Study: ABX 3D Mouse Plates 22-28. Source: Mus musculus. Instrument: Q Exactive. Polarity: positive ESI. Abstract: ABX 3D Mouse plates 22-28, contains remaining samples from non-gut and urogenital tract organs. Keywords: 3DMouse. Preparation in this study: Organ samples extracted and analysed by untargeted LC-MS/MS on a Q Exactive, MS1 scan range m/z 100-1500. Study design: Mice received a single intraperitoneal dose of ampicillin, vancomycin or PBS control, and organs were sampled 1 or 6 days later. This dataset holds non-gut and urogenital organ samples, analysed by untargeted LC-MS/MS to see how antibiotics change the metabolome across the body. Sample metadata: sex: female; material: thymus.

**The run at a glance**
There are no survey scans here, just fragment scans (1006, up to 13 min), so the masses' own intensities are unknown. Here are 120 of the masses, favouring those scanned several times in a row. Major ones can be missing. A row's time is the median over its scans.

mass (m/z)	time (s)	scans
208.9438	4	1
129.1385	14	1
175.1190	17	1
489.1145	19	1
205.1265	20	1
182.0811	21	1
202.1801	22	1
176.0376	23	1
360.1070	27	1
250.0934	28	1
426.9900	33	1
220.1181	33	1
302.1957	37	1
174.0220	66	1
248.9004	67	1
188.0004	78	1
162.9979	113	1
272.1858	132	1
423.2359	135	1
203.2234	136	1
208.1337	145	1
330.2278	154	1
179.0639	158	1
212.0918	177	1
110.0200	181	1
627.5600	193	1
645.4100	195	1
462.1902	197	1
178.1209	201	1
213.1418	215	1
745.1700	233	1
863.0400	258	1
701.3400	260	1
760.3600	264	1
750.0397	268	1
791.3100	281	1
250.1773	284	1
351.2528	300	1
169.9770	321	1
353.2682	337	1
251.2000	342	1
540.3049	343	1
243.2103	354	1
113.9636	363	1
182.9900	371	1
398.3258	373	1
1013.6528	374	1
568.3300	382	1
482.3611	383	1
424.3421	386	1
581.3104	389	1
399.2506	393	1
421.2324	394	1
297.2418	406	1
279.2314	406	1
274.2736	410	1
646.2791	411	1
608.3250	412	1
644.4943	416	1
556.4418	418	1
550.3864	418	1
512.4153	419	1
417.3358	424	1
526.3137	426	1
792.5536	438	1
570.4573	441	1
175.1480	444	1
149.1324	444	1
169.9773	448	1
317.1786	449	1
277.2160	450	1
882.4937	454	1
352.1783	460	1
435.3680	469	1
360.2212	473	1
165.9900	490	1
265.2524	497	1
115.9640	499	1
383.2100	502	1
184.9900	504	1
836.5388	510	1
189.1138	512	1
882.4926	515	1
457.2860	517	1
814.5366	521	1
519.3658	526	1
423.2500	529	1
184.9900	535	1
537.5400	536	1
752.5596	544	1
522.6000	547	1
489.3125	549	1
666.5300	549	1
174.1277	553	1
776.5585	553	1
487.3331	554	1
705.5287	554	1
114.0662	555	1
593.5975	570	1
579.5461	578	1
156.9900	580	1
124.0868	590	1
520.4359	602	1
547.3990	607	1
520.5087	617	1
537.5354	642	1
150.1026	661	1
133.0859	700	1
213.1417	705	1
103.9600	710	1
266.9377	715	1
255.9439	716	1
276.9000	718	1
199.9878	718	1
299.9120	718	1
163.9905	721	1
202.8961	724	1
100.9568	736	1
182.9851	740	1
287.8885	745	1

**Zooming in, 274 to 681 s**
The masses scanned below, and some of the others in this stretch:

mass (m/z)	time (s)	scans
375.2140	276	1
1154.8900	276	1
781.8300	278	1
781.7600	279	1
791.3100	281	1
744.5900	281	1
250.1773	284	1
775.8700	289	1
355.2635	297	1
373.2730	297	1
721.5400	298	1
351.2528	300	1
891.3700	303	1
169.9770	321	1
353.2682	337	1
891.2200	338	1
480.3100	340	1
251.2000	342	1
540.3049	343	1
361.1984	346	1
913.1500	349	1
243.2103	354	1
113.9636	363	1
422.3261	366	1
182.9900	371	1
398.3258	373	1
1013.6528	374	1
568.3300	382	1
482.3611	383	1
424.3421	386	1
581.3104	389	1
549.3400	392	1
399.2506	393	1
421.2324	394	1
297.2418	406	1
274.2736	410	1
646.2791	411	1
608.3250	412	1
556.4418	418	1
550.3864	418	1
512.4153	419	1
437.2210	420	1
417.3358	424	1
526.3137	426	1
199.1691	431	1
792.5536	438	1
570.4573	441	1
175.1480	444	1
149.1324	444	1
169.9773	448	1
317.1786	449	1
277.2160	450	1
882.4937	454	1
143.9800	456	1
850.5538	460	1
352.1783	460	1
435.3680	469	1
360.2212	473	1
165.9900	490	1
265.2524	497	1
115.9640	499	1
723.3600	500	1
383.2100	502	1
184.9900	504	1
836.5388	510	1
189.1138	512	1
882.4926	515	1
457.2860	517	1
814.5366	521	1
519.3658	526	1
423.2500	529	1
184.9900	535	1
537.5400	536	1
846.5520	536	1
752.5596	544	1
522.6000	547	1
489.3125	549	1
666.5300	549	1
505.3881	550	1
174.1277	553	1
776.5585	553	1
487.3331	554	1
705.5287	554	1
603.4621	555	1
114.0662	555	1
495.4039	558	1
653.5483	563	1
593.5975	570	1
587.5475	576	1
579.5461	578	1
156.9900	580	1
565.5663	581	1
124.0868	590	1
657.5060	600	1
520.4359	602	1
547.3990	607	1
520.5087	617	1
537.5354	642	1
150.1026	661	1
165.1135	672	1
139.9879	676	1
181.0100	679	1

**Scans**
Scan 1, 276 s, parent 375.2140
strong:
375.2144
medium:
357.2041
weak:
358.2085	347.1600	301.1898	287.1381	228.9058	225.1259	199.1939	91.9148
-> Fragments: 357.2041 C20H30NaO4+, 225.1259 C14H18NaO+. Likely formula C20H32O5 ([M+Na]+, ion C20H32NaO5+).
Chance of each structure for C20H32O5 [M+Na]+: Prostaglandin E2, CCCCCC(O)C=CC1C(O)CC(=O)C1CC=CCCCC(=O)O, p=0.48; PGI2, CCCCCC(O)C=CC1C(O)CC2OC(=CCCCC(=O)O)CC21, p=0.20; PGD2 (LMFA03010004), CCCCCC(O)C=CC1C(=O)CC(O)C1CC=CCCCC(=O)O, p=0.15; other, p=0.17

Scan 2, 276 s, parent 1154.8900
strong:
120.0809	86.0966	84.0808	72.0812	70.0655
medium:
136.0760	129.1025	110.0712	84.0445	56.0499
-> Small ions: 120.0809 C8H10N+, 86.0966 C5H12N+, 84.0808 C5H10N+, 72.0812 C4H10N+, 70.0655 C4H8N+. No formula scored well. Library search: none.

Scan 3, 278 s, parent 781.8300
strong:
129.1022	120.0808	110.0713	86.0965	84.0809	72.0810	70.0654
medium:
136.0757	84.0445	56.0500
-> Small ions: 120.0808 C8H10N+, 110.0713 C5H8N3+, 86.0965 C5H12N+, 84.0809 C5H10N+, 72.0810 C4H10N+. No formula scored well. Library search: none.

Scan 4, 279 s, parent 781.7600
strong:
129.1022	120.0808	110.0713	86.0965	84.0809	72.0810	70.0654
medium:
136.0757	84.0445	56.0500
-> Small ions: 120.0808 C8H10N+, 110.0713 C5H8N3+, 86.0965 C5H12N+, 84.0809 C5H10N+, 72.0810 C4H10N+. No formula scored well. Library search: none.

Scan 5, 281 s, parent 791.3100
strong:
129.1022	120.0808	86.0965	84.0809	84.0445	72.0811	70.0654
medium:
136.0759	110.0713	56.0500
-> Small ions: 120.0808 C8H10N+, 86.0965 C5H12N+, 84.0809 C5H10N+, 72.0811 C4H10N+, 70.0654 C4H8N+. No formula scored well. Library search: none.

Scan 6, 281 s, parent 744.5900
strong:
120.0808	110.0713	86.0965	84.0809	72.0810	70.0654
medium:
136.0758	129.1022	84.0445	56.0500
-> Small ions: 120.0808 C8H10N+, 110.0713 C5H8N3+, 86.0965 C5H12N+, 84.0809 C5H10N+, 72.0810 C4H10N+. Candidate ion formulas, none certain: C41H82N3O6S+ 0.24. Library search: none.

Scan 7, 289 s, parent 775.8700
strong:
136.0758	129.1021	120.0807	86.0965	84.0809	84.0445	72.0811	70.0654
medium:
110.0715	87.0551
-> Small ions: 120.0807 C8H10N+, 86.0965 C5H12N+, 84.0809 C5H10N+, 72.0811 C4H10N+, 70.0654 C4H8N+. No formula scored well. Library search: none.

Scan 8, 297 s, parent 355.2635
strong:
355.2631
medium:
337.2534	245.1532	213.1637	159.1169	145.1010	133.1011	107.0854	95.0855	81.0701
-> Assigned ions: 245.1532 C16H21O2+, 213.1637 C16H21+, 159.1169 C12H15+, 145.1010 C11H13+, 107.0854 C8H11+, 95.0855 C7H11+. The ion is C24H35O2+. Class: Steroids and steroid derivatives.

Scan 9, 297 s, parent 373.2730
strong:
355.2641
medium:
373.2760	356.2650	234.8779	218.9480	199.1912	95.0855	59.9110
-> The ion is C24H37O3+. Class: Steroids and steroid derivatives.

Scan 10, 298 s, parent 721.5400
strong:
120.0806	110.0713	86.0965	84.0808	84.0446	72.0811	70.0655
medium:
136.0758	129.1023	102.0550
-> Small ions: 86.0965 C5H12N+, 84.0808 C5H10N+, 84.0446 C4H6NO+, 72.0811 C4H10N+, 70.0655 C4H8N+. No formula scored well. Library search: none.

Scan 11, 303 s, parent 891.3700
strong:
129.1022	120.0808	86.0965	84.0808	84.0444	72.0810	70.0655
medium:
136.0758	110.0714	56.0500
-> Small ions: 86.0965 C5H12N+, 84.0808 C5H10N+, 84.0444 C4H6NO+, 72.0810 C4H10N+, 70.0655 C4H8N+. No formula scored well. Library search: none.

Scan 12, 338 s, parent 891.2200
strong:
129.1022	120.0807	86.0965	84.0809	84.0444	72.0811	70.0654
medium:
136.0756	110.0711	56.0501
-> Small ions: 120.0807 C8H10N+, 86.0965 C5H12N+, 84.0809 C5H10N+, 72.0811 C4H10N+, 70.0654 C4H8N+. No formula scored well. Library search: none.

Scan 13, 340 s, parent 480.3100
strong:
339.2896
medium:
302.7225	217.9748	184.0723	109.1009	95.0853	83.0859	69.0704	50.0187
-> Peaks explained: 339.2896 C21H39O3+, 95.0853 C7H11+. The ion is C23H47NO7P+. Class: Glycerophospholipids.

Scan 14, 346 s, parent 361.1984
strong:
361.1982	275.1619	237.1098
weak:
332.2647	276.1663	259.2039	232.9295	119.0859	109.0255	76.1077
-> Likely formula C19H30O5 ([M+Na]+, ion C19H30NaO5+).

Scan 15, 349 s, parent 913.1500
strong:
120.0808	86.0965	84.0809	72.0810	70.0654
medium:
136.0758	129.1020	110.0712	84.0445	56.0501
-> Small ions: 120.0808 C8H10N+, 86.0965 C5H12N+, 84.0809 C5H10N+, 72.0810 C4H10N+, 70.0654 C4H8N+. No formula scored well. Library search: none.

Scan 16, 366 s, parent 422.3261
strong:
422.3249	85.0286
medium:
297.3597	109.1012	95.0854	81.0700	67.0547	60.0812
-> The ion is C25H44NO4+. Class: Fatty Acyls.

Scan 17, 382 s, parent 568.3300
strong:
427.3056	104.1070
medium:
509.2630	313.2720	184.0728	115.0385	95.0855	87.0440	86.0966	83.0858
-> Small ions: 115.0385 C5H7O3+, 104.1070 C5H14NO+, 87.0440 C4H7O2+, 86.0966 C5H12N+, 83.0858 C6H11+. No formula scored well. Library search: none.

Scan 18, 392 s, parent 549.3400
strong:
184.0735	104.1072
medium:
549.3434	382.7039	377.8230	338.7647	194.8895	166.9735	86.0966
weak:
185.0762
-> Small ions: 104.1072 C5H14NO+, 86.0966 C5H12N+. No formula scored well. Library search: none.

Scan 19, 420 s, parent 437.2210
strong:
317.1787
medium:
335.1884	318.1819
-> Candidate ion formulas, none certain: C21H33N4O4S+ 0.10. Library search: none.

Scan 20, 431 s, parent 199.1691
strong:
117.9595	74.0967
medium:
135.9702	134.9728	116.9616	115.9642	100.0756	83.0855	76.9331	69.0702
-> Likely formula C12H22O2 ([M+H]+, ion C12H23O2+). Much of the strong signal is not assigned to this ion.

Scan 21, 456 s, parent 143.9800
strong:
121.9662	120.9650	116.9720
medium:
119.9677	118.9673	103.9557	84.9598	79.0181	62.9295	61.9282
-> Likely inorganic or metal-containing ion.

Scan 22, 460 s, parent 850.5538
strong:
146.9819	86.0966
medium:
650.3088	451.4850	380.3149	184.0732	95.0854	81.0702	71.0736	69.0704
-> Small ions: 95.0854 C7H11+, 86.0966 C5H12N+, 81.0702 C6H9+, 69.0704 C5H9+. No formula scored well. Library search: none.

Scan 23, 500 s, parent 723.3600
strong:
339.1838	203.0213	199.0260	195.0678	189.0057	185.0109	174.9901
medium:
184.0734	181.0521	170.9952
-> No formula scored well. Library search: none.

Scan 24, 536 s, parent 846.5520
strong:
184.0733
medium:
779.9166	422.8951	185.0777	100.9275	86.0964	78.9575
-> Best ion formula, uncertain: C44H81NO12P+.

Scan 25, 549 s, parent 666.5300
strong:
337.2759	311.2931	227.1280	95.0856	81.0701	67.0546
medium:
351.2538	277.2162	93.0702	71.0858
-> Candidate ion formulas, none certain: C39H72NO7+ 0.87. If C39H72NO7+: assigned ions: 227.1280 C12H19O4+, 95.0856 C7H11+. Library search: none.

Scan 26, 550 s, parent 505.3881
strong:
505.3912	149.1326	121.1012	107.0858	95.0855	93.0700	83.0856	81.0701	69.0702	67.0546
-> Best ion formula, uncertain: C31H53O5+.

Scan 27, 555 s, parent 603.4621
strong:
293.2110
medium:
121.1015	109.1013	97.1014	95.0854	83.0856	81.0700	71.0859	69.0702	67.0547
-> Small ions: 95.0854 C7H11+, 81.0700 C6H9+, 71.0859 C5H11+, 69.0702 C5H9+, 67.0547 C5H7+. Candidate ion formulas, none certain: C37H63O6+ 0.89. The first would be C37H62O6 as [M+H]+. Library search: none.

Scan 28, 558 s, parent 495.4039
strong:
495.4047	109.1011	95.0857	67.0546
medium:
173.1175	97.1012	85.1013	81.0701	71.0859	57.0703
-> Assigned product ions: 109.1011 C8H13+, 95.0857 C7H11+, 71.0859 C5H11+, 67.0546 C5H7+. Best ion formula, uncertain: C30H55O5+.

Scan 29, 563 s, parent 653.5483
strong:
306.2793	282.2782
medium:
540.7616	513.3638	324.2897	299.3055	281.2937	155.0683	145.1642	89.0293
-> Likely formula C38H72N2O6 ([M+H]+, ion C38H73N2O6+).

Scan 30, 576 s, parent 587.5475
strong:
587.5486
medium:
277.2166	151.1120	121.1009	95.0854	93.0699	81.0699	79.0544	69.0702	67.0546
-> Best ion formula, uncertain: C36H72N2NaO2+. This ion alone may not settle the call.

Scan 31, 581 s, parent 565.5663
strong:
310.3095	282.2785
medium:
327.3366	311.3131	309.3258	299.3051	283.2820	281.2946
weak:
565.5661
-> Likely N-[2-(hexadecanoylamino)ethyl]octadecanamide, CCCCCCCCCCCCCCCCCC(=O)NCCNC(=O)CCCCCCCCCCCCCCC or a close isomer (C36H72N2O2, [M+H]+). Class: Fatty Acyls.

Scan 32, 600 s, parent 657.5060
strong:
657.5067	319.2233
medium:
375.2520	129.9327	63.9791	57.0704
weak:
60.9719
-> Peaks explained: 319.2233 C18H32NaO3+, 57.0704 C4H9+. Best ion formula, uncertain: C39H70NaO6+.

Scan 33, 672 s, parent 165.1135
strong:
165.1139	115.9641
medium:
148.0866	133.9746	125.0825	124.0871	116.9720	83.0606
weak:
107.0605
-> Neutral losses: NH3 to 148.0866. Best ion formula, uncertain: C8H13N4+. A better scan would help confirm this. Much of the strong signal is not assigned to this ion.

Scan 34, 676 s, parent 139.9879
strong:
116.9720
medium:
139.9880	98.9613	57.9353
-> Likely inorganic or metal-containing ion.

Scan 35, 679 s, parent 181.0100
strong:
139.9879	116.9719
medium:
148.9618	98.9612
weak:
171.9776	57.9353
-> Likely inorganic or metal-containing ion.

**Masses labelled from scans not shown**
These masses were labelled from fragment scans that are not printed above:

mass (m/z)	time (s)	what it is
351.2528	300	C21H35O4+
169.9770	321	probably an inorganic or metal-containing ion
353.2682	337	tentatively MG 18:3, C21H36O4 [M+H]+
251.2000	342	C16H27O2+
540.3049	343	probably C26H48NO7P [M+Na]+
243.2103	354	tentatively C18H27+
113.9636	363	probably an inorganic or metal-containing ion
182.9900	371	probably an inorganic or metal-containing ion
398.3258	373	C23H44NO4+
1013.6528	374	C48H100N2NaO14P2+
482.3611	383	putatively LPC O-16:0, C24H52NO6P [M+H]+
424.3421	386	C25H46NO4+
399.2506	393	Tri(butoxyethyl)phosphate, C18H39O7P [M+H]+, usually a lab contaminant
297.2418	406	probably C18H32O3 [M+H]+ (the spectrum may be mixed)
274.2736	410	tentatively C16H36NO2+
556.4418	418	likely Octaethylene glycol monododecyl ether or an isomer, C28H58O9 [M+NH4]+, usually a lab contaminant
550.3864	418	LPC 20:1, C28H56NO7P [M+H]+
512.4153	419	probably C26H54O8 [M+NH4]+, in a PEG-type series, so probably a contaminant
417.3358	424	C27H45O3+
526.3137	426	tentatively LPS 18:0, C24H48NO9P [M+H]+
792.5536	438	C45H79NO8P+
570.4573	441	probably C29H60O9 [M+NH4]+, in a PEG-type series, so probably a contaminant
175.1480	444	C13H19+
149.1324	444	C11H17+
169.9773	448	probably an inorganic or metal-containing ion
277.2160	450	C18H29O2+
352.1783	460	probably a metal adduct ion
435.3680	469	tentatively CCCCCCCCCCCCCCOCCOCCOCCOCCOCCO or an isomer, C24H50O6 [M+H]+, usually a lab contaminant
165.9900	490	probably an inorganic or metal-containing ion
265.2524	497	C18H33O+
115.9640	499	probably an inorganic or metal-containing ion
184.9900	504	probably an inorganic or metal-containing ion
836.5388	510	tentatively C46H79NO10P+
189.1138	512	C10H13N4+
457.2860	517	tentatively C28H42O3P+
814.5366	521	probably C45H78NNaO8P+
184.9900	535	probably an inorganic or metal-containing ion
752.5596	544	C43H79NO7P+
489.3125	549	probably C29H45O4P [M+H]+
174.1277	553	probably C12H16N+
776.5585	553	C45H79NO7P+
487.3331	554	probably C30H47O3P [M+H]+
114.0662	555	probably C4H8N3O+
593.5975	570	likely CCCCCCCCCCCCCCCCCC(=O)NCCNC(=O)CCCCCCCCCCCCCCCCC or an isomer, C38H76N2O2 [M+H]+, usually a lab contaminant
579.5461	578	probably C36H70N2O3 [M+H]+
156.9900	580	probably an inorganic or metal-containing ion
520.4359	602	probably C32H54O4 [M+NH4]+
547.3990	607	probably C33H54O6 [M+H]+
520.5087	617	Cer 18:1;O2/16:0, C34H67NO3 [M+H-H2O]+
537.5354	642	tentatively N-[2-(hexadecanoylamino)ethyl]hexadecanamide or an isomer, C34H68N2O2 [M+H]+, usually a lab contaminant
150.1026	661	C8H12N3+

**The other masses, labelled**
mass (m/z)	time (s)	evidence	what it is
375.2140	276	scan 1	probably C20H32O5 [M+Na]+
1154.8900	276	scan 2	unassigned
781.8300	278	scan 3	unassigned
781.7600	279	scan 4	unassigned
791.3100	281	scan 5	unassigned
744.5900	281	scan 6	unassigned
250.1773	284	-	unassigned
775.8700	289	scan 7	unassigned
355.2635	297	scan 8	C24H35O2+
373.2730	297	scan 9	C24H37O3+
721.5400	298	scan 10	unassigned
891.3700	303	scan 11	unassigned
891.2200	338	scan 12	unassigned
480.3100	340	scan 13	C23H47NO7P+
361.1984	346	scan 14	probably C19H30O5 [M+Na]+
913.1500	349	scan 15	unassigned
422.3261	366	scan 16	C25H44NO4+
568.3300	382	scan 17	unassigned
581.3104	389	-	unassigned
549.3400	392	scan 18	unassigned
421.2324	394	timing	probably [M+Na]+ of the molecule that gives 399.2506 (Tri(butoxyethyl)phosphate), usually a lab contaminant
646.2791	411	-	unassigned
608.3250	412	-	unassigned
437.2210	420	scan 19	unassigned
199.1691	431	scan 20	probably C12H22O2 [M+H]+ (the spectrum may be mixed)
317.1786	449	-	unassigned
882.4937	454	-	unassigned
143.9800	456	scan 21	probably an inorganic or metal-containing ion
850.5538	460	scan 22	unassigned
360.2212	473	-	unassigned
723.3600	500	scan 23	unassigned
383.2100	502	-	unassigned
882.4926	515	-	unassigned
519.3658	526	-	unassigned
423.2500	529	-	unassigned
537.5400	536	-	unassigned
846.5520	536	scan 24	tentatively C44H81NO12P+
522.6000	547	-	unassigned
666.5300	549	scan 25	unassigned
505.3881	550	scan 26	tentatively C31H53O5+
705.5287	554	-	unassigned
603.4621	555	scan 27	unassigned
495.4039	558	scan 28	tentatively C30H55O5+
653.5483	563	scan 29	probably C38H72N2O6 [M+H]+
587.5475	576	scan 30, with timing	probably [M+Na]+ of the molecule that gives 565.5663 (likely N-[2-(hexadecanoylamino)ethyl]octadecanamide or an isomer), usually a lab contaminant
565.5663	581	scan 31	likely N-[2-(hexadecanoylamino)ethyl]octadecanamide or an isomer, C36H72N2O2 [M+H]+, usually a lab contaminant
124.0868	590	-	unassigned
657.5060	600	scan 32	tentatively C39H70NaO6+
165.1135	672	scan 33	tentatively C8H13N4+ (the spectrum may be mixed)
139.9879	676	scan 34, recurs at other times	probably an inorganic or metal-containing ion (perhaps background, or a peak's tail)
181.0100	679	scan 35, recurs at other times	probably an inorganic or metal-containing ion (perhaps background, or a peak's tail)

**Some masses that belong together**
- At 393 s, 2 masses probably come from one molecule, Tri(butoxyethyl)phosphate (C18H39O7P), usually a lab contaminant: 399.2506 [M+H]+ and 421.2324 [M+Na]+.
- At 581 s, 2 masses probably come from one molecule, likely N-[2-(hexadecanoylamino)ethyl]octadecanamide or an isomer (C36H72N2O2), usually a lab contaminant: 565.5663 [M+H]+ and 587.5475 [M+Na]+.